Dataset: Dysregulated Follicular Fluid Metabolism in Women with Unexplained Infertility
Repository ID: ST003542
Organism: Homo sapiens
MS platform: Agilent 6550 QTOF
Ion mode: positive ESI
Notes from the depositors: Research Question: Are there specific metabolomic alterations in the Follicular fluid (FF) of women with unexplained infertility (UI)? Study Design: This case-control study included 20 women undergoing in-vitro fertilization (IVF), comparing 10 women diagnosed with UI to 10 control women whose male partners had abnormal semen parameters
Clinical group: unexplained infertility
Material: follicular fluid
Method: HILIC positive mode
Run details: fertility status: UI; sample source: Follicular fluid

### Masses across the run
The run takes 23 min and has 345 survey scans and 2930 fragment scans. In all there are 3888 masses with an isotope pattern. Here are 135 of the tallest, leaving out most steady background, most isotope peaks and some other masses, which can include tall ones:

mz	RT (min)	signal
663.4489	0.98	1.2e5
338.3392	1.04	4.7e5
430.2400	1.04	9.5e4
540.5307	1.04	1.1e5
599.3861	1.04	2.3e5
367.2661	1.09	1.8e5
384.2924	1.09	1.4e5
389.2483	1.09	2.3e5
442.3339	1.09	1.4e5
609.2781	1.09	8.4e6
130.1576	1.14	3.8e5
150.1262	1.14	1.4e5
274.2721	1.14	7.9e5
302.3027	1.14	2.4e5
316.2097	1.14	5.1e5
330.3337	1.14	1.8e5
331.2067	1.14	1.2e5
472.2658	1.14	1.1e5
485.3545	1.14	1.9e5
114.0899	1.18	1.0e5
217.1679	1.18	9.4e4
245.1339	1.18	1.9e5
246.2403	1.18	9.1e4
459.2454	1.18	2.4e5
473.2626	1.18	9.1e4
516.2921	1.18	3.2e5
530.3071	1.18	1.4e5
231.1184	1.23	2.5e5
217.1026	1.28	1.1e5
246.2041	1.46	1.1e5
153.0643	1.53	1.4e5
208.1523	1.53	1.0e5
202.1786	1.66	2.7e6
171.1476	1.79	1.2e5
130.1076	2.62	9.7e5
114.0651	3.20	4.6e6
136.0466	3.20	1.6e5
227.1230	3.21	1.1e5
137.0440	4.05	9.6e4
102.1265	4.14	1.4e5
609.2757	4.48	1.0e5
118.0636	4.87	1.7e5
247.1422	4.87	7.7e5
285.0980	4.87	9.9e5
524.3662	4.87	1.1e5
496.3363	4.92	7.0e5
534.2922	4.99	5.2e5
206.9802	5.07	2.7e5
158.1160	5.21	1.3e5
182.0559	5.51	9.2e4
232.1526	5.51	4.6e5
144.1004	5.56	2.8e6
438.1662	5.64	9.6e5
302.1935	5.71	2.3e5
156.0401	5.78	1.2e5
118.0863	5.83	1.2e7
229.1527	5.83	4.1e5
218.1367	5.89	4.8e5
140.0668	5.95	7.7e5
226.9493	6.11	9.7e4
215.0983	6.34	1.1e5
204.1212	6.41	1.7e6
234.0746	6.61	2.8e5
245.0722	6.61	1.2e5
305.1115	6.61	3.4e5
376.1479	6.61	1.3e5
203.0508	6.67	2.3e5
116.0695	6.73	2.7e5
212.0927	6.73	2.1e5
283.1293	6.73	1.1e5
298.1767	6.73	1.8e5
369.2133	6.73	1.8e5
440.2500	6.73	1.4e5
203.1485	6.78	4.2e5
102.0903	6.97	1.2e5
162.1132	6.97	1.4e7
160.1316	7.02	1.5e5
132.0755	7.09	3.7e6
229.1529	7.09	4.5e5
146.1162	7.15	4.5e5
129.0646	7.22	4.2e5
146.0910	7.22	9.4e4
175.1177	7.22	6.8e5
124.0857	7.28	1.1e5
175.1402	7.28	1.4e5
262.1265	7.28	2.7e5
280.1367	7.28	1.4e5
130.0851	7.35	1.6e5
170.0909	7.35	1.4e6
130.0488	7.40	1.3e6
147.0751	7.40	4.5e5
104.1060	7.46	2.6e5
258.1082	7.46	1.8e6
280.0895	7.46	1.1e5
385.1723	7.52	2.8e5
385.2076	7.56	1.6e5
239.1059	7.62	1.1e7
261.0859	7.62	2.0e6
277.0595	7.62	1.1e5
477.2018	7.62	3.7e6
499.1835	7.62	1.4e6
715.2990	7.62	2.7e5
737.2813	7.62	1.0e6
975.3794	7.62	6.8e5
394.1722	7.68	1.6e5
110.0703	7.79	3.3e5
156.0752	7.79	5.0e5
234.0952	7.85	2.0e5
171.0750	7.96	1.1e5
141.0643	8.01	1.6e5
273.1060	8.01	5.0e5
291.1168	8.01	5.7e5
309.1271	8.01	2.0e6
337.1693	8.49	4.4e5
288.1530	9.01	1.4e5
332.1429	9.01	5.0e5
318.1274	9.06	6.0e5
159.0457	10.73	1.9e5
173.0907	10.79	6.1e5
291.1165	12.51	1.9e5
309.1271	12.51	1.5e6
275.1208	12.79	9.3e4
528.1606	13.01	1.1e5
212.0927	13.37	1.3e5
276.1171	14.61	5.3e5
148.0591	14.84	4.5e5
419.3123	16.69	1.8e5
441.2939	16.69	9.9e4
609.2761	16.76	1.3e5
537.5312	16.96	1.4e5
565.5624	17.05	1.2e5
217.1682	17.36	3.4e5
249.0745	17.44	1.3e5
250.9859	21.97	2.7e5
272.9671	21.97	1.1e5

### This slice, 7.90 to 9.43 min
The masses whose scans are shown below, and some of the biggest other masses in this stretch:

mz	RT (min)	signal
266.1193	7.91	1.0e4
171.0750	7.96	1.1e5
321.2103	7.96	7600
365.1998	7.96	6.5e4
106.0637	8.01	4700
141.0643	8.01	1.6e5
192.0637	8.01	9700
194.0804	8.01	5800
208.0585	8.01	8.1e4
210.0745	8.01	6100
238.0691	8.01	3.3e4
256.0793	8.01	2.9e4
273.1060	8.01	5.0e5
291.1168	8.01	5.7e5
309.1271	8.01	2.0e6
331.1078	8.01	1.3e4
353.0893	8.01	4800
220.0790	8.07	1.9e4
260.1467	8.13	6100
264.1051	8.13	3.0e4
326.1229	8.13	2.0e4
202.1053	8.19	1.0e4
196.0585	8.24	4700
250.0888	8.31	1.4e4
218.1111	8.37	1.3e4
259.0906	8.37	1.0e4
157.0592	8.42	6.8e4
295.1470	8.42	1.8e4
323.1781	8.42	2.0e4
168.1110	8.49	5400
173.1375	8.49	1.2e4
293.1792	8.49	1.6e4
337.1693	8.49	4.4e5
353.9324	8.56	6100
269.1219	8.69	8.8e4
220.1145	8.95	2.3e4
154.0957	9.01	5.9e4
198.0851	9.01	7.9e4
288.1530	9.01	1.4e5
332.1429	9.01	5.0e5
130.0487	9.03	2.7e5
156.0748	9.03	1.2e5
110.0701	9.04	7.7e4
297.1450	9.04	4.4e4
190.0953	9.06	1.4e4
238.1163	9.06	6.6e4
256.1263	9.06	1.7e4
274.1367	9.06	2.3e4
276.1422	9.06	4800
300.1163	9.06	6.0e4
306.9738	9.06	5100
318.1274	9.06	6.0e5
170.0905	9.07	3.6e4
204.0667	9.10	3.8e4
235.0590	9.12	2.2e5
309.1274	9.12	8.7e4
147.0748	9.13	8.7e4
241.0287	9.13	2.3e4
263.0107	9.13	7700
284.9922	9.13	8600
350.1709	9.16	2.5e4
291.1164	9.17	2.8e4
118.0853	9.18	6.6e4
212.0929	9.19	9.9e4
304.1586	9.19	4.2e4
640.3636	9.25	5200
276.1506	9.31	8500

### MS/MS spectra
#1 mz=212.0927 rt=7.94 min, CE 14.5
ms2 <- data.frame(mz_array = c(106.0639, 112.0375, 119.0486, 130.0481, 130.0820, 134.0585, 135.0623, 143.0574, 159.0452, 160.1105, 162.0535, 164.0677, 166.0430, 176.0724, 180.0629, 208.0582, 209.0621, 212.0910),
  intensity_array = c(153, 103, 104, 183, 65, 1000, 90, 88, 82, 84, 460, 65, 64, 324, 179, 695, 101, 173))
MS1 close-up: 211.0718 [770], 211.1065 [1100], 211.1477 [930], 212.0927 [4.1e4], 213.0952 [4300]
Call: Neutral losses: 2 H2O to 176.0724. By mass alone: 106.0639 C7H8N+.

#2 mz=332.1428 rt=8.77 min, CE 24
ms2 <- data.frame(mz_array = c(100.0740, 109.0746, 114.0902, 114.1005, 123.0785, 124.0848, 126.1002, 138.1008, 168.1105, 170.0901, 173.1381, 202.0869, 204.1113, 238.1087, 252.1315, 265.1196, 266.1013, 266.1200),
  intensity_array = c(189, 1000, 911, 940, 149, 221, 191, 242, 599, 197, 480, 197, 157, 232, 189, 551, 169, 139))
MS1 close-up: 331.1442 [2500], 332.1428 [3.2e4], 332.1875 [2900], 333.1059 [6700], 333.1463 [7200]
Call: Neutral losses: C6H10O5 to 170.0901. By mass alone: 170.0901 C7H12N3O2+, 138.1008 C7H12N3+, 109.0746 C6H9N2+.

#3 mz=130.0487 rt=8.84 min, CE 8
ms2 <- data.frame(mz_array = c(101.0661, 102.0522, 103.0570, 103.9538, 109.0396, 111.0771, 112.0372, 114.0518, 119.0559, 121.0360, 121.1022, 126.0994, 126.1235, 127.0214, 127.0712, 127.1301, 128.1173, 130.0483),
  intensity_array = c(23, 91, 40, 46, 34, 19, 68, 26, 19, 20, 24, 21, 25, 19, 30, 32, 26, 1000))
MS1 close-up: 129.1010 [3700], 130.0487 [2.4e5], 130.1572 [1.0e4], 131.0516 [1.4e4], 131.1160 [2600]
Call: Best ion formula, uncertain: C5H8NO3+.

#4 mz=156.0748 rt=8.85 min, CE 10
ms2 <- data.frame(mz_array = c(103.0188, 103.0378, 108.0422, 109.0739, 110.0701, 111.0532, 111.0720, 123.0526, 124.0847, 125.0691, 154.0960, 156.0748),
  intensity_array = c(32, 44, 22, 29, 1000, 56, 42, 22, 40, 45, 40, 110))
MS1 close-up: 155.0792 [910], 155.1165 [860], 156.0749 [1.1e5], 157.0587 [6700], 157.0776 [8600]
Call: Likely histidine, NC(Cc1c[nH]cn1)C(=O)O (C6H9N3O2, [M+H]+). Confidence 0.86. Likely class: Carboxylic acids and derivatives. This scan alone may not settle the call.
Ranked candidates for C6H9N3O2 [M+H]+:
- histidine, NC(Cc1c[nH]cn1)C(=O)O: 86%
- something else: 14%

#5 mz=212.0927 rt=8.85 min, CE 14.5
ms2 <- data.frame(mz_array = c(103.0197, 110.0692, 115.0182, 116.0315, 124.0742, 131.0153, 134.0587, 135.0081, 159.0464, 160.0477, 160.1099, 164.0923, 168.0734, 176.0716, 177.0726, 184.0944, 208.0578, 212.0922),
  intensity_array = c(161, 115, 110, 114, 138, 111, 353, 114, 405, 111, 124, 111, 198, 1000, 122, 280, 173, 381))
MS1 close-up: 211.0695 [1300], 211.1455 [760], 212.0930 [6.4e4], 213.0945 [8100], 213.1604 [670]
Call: Neutral losses: 2 H2O to 176.0716.

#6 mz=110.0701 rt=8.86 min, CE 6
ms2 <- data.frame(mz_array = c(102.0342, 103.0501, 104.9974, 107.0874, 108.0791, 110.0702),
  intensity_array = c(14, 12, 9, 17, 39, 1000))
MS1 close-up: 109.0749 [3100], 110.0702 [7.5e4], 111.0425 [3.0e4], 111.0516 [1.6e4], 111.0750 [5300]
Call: Best ion formula, uncertain: C5H8N3+.

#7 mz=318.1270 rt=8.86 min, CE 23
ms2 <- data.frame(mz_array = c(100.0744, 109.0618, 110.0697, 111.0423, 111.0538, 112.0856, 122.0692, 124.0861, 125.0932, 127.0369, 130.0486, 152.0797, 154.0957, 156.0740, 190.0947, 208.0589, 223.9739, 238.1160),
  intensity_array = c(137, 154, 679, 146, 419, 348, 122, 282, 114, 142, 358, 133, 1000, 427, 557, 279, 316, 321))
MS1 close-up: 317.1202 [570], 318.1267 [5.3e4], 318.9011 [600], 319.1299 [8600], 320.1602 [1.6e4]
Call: Assigned ions: 154.0957 C7H12N3O+, 130.0486 C5H8NO3+, 111.0538 C5H7N2O+, 110.0697 C5H8N3+. Best ion formula, uncertain: C12H20N3O7+. Confidence 0.54.
Ranked candidates for C12H19N3O7 [M+H]+:
- O=C(O)C(Cc1cnc[nH]1)NC1OC(CO)C(O)C(O)C1O: 18%
- N-(1-Deoxy-1-fructosyl)histidine, O=C(O)C(Cc1c[nH]cn1)NCC1(O)OC(CO)C(O)C1O: 17%
- something else: 65%

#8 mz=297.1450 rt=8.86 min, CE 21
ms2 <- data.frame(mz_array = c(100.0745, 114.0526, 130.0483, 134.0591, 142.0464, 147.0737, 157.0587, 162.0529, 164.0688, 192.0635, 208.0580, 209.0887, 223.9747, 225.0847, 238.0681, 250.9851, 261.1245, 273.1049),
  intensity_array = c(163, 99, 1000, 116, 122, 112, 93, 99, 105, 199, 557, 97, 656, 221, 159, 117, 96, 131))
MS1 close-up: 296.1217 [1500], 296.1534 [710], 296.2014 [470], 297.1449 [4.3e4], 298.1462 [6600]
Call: Unassigned.

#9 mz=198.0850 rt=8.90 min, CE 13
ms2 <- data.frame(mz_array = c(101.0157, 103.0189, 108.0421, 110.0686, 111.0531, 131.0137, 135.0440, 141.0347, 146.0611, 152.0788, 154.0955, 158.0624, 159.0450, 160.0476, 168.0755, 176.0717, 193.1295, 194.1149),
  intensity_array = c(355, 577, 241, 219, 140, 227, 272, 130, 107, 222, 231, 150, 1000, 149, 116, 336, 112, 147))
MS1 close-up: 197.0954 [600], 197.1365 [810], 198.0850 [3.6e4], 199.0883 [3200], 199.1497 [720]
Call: Best ion formula, uncertain: C8H12N3O3+. This scan alone may not settle the call. Some main peaks are unassigned, so the spectrum may be mixed.

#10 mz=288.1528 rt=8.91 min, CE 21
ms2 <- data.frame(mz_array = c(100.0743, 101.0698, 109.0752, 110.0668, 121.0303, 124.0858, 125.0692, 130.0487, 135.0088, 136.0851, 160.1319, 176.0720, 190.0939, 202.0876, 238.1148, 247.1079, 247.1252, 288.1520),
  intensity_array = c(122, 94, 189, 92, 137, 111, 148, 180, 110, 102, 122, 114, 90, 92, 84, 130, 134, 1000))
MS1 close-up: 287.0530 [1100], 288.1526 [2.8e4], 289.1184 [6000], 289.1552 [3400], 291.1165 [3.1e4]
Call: By mass alone: 136.0851 C7H10N3+, 130.0487 C5H8NO3+, 124.0858 C6H10N3+, 109.0752 C6H9N2+, 101.0698 C4H9N2O+.

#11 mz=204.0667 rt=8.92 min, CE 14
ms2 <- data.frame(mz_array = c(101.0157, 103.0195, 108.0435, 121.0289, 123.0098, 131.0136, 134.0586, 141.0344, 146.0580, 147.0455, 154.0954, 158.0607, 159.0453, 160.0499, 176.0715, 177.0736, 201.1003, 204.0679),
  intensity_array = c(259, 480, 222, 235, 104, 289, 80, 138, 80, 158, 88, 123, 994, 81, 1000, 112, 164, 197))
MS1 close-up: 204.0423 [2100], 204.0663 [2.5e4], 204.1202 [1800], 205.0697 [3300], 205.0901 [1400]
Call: Formula candidates: C8H14NO3S+ 0.69. Neutral losses: CO to 176.0715, CH3NO to 159.0453, CH2O2 to 158.0607.

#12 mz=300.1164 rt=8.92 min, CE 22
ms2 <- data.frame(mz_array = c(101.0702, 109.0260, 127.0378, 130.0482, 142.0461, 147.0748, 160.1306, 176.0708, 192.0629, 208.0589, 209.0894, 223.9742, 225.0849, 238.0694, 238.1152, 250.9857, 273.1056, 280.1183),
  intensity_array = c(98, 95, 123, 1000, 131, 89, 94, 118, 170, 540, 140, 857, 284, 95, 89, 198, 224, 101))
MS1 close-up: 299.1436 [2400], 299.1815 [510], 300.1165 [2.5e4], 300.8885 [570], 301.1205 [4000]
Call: Neutral losses: HCN to 273.1056, C2H5NO2 to 225.0849. By mass alone: 147.0748 C5H11N2O3+, 130.0482 C5H8NO3+, 101.0702 C4H9N2O+.

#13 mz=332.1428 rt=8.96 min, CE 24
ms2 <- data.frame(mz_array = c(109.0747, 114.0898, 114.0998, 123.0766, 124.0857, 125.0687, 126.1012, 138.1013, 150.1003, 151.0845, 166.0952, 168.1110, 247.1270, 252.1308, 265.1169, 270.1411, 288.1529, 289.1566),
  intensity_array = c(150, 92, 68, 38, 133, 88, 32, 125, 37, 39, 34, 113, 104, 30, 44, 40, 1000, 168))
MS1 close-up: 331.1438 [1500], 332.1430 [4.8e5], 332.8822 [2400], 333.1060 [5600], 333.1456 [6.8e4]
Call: Formula candidates: C13H22N3O7+ 0.71. If right, neutral C13H21N3O7, [M+H]+. Neutral losses: CO2 to 288.1529. By mass alone: 168.1110 C8H14N3O+, 138.1013 C7H12N3+, 124.0857 C6H10N3+, 109.0747 C6H9N2+.

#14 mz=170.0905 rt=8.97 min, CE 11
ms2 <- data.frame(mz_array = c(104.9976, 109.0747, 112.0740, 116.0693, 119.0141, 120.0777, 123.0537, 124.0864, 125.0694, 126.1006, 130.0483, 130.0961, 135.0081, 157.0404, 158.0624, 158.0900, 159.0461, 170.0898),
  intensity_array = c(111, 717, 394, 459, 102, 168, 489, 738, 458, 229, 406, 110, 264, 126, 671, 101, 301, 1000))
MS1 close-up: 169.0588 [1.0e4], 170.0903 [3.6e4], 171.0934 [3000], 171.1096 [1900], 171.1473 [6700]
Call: Assigned product ions: 124.0864 C6H10N3+, 123.0537 C6H7N2O+, 109.0747 C6H9N2+. Ion C7H12N3O2+, likely [M+H]+ of C7H11N3O2; structure open. Confidence 0.76.
Ranked candidates for C7H11N3O2 [M+H]+:
- 1-Methyl-L-histidine, Cn1cnc(CC(N)C(=O)O)c1: 9%
- 3-methylhistidine, Cn1cncc1CC(N)C(=O)O: 5%
- something else: 86%

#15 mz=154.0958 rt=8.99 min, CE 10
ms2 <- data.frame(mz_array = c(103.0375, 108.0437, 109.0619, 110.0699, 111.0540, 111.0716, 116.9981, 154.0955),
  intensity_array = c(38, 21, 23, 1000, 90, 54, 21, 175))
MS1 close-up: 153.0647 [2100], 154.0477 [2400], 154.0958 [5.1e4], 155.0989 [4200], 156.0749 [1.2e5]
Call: Elutes with scan 7, whose fragments include this mass, so it may be a piece broken off in the ion source. Going by this scan only: Formula candidates: C7H12N3O+ 0.30. By mass alone: 111.0540 C5H7N2O+, 110.0699 C5H8N3+. Possible markers: 110.0699 (histidine immonium).

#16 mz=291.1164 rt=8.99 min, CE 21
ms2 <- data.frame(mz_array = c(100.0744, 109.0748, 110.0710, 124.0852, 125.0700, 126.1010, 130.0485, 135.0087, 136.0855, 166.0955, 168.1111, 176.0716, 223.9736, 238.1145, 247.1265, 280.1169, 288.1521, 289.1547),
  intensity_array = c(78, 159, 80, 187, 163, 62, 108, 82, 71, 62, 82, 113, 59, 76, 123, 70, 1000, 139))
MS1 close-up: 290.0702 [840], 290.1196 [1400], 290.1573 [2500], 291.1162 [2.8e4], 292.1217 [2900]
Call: Neutral losses: CO2 to 247.1265. By mass alone: 168.1111 C8H14N3O+, 136.0855 C7H10N3+, 130.0485 C5H8NO3+, 124.0852 C6H10N3+, 109.0748 C6H9N2+.

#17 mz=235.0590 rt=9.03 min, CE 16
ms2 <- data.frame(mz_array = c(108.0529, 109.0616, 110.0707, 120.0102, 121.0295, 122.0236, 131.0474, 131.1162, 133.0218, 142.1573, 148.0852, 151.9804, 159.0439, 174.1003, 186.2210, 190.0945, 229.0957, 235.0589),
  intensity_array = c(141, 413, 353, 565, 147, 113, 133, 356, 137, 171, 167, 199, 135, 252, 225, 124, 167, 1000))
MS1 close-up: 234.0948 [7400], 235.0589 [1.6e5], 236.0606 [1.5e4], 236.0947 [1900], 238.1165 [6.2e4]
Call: Unassigned.

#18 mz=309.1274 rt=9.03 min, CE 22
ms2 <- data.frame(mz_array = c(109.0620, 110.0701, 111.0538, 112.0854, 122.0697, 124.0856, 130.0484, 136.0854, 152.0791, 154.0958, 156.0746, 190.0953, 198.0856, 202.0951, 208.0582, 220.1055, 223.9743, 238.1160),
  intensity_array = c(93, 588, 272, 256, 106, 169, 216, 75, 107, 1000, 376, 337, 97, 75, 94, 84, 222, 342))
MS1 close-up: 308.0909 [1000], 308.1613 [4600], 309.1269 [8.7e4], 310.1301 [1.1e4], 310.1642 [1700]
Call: Best ion formula, uncertain: C11H21N2O8+. The call may need more than this one scan.

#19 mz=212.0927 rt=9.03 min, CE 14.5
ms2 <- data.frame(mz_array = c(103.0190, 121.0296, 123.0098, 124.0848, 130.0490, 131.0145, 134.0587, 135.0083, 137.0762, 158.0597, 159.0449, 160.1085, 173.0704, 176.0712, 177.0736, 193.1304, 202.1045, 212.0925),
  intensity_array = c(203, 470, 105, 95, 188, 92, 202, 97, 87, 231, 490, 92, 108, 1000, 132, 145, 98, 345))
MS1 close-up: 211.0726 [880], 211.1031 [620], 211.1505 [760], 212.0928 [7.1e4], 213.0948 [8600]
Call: Neutral losses: 2 H2O to 176.0712, C3H9NO2 to 121.0296. By mass alone: 130.0490 C5H8NO3+.

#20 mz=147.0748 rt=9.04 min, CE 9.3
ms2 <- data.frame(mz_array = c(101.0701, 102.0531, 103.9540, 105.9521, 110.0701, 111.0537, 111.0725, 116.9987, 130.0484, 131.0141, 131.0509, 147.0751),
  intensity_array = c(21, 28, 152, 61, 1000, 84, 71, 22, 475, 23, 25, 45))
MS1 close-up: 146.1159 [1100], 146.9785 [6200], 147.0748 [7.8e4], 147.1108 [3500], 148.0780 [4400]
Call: Best ion formula, uncertain: C5H11N2O3+. This ion alone may not settle the call. Some main peaks are unassigned, so the spectrum may be mixed.

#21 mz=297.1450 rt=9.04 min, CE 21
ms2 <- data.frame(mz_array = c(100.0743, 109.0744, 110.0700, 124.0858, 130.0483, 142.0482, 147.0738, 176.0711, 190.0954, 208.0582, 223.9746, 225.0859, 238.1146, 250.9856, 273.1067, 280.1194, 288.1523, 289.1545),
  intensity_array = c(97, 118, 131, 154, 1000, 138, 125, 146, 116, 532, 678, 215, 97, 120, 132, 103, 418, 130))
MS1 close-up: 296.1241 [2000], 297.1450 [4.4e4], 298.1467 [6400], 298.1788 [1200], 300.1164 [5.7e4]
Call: Neutral losses: NH3 to 280.1194. By mass alone: 124.0858 C6H10N3+, 110.0700 C5H8N3+, 109.0744 C6H9N2+.

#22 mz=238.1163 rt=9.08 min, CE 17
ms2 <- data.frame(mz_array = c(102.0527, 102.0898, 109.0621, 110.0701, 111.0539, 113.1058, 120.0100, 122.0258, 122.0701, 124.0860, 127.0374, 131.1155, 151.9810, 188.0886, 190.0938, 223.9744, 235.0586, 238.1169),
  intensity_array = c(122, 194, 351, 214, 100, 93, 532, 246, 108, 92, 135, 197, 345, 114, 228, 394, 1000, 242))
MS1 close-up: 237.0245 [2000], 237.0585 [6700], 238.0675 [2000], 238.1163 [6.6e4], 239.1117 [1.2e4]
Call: This mass peaks at the same time as that of scan 7, whose fragments include this mass, so it may be a piece formed before the scan. From this scan alone: By mass alone: 122.0701 C6H8N3+, 113.1058 C6H13N2+, 111.0539 C5H7N2O+, 110.0701 C5H8N3+. Possible markers: 110.0701 (histidine immonium).

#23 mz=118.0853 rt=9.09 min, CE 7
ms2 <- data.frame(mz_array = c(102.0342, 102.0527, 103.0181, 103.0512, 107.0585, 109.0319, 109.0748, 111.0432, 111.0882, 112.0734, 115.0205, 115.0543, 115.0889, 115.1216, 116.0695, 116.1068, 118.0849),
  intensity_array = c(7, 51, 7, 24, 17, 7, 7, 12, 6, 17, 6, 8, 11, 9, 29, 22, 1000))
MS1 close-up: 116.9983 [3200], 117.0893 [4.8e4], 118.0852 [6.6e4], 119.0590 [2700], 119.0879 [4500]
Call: The ion is C5H12NO2+. This scan alone may not settle the call.

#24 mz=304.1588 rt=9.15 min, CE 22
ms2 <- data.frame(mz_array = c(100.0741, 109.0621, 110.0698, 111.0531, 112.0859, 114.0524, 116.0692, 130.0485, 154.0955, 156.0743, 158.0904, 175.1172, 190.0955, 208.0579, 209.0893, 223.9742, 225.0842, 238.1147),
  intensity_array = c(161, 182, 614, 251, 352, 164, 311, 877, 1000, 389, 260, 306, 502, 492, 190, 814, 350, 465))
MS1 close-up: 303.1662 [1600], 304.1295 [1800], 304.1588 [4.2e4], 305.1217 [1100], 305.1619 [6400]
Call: Neutral losses: C5H7NO3 to 175.1172. By mass alone: 158.0904 C6H12N3O2+, 154.0955 C7H12N3O+, 112.0859 C5H10N3+, 110.0698 C5H8N3+. Possible markers: 110.0698 (histidine immonium).

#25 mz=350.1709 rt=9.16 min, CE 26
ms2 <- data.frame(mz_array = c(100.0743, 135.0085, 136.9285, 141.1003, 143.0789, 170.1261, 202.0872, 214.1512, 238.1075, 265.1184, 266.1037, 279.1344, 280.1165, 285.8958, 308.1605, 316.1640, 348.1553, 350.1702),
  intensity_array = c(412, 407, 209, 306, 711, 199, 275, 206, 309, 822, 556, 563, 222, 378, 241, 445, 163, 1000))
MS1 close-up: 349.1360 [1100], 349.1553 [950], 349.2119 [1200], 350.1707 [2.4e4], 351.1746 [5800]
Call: Neutral losses: C2H2O to 308.1605.

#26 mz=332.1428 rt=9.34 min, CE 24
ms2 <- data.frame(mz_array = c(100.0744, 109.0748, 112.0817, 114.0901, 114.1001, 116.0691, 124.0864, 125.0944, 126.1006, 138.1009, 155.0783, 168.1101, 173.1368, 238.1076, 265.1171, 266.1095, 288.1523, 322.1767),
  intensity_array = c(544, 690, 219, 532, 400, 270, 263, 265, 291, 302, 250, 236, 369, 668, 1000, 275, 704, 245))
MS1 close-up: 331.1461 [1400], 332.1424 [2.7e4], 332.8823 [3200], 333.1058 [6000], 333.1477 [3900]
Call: Formula candidates: C13H22N3O7+ 0.61. If right, neutral C13H21N3O7, [M+H]+. Assuming C13H22N3O7+: fragments: 288.1523 C12H22N3O5+, 114.0901 C6H12NO+, 109.0748 C6H9N2+, 100.0744 C5H10NO+. Neutral losses: CO2 to 288.1523.

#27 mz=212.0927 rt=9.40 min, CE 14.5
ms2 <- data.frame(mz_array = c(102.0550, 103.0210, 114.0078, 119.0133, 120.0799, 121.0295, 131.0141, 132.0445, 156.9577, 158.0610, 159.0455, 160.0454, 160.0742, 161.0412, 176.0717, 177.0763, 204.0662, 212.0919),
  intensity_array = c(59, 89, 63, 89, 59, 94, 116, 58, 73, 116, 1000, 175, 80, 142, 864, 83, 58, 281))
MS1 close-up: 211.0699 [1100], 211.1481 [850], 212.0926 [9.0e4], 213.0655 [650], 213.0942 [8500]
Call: Formula candidates: C7H18NO4S+ 0.33. Neutral losses: 2 H2O to 176.0717, 3 H2O to 158.0610. By mass alone: 120.0799 C8H10N+, 102.0550 C4H8NO2+.

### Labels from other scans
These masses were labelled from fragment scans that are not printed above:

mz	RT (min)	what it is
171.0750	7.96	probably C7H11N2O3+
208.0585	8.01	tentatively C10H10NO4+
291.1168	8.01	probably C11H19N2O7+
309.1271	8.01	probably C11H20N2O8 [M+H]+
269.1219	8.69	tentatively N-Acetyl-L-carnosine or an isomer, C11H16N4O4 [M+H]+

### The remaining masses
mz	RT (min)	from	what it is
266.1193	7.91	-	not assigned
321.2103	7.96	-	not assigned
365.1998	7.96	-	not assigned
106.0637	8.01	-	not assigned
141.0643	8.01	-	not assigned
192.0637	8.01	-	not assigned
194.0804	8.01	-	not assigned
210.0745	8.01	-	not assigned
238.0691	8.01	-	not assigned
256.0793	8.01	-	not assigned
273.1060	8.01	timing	probably [M+H-2H2O]+ of the molecule that gives 309.1271 (C11H20N2O8)
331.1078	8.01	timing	probably [M+Na]+ of the molecule that gives 309.1271 (C11H20N2O8)
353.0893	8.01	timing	probably [M+2Na-H]+ of the molecule that gives 309.1271 (C11H20N2O8)
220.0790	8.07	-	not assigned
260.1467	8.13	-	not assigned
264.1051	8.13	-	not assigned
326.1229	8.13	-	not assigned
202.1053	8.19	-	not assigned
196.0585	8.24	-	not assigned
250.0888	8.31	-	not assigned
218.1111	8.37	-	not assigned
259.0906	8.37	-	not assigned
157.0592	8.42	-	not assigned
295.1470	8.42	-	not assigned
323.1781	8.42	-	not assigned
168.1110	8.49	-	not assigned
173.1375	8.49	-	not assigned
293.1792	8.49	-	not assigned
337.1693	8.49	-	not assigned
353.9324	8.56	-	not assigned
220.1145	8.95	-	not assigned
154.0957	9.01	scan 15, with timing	probably an in-source fragment of the molecule that gives 318.1274 (tentatively C12H20N3O7+)
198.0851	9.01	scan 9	tentatively C8H12N3O3+ (the spectrum may be mixed)
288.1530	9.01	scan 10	not assigned
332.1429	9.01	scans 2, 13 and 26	not assigned
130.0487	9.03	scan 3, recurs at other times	tentatively C5H8NO3+ (perhaps background, or a peak's tail)
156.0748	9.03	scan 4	likely histidine, C6H9N3O2 [M+H]+
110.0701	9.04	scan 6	tentatively C5H8N3+
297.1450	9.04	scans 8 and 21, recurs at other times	not assigned (perhaps background, or a peak's tail)
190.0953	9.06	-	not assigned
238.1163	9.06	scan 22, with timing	probably an in-source fragment of the molecule that gives 318.1274 (tentatively C12H20N3O7+)
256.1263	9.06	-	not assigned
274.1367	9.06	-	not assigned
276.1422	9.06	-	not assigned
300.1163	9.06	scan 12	not assigned
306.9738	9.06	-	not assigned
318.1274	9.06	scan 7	tentatively C12H20N3O7+
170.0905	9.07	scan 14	probably C7H11N3O2 [M+H]+
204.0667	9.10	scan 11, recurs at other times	not assigned (perhaps background, or a peak's tail)
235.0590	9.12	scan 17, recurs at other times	not assigned (perhaps background, or a peak's tail)
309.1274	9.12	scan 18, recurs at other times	tentatively C11H21N2O8+ (perhaps background, or a peak's tail)
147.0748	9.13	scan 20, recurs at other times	tentatively C5H11N2O3+ (the spectrum may be mixed) (perhaps background, or a peak's tail)
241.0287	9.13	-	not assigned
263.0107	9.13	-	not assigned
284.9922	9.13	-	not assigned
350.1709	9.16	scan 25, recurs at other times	not assigned (perhaps background, or a peak's tail)
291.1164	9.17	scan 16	not assigned
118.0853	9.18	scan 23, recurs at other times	probably C5H12NO2+ (perhaps background, or a peak's tail)
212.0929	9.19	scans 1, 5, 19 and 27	not assigned
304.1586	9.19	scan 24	not assigned
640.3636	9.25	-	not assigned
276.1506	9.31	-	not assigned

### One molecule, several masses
- At 8.01 min, 4 masses probably come from one molecule, C11H20N2O8: 309.1271 [M+H]+, 331.1078 [M+Na]+, 273.1060 [M+H-2H2O]+ and 353.0893 [M+2Na-H]+.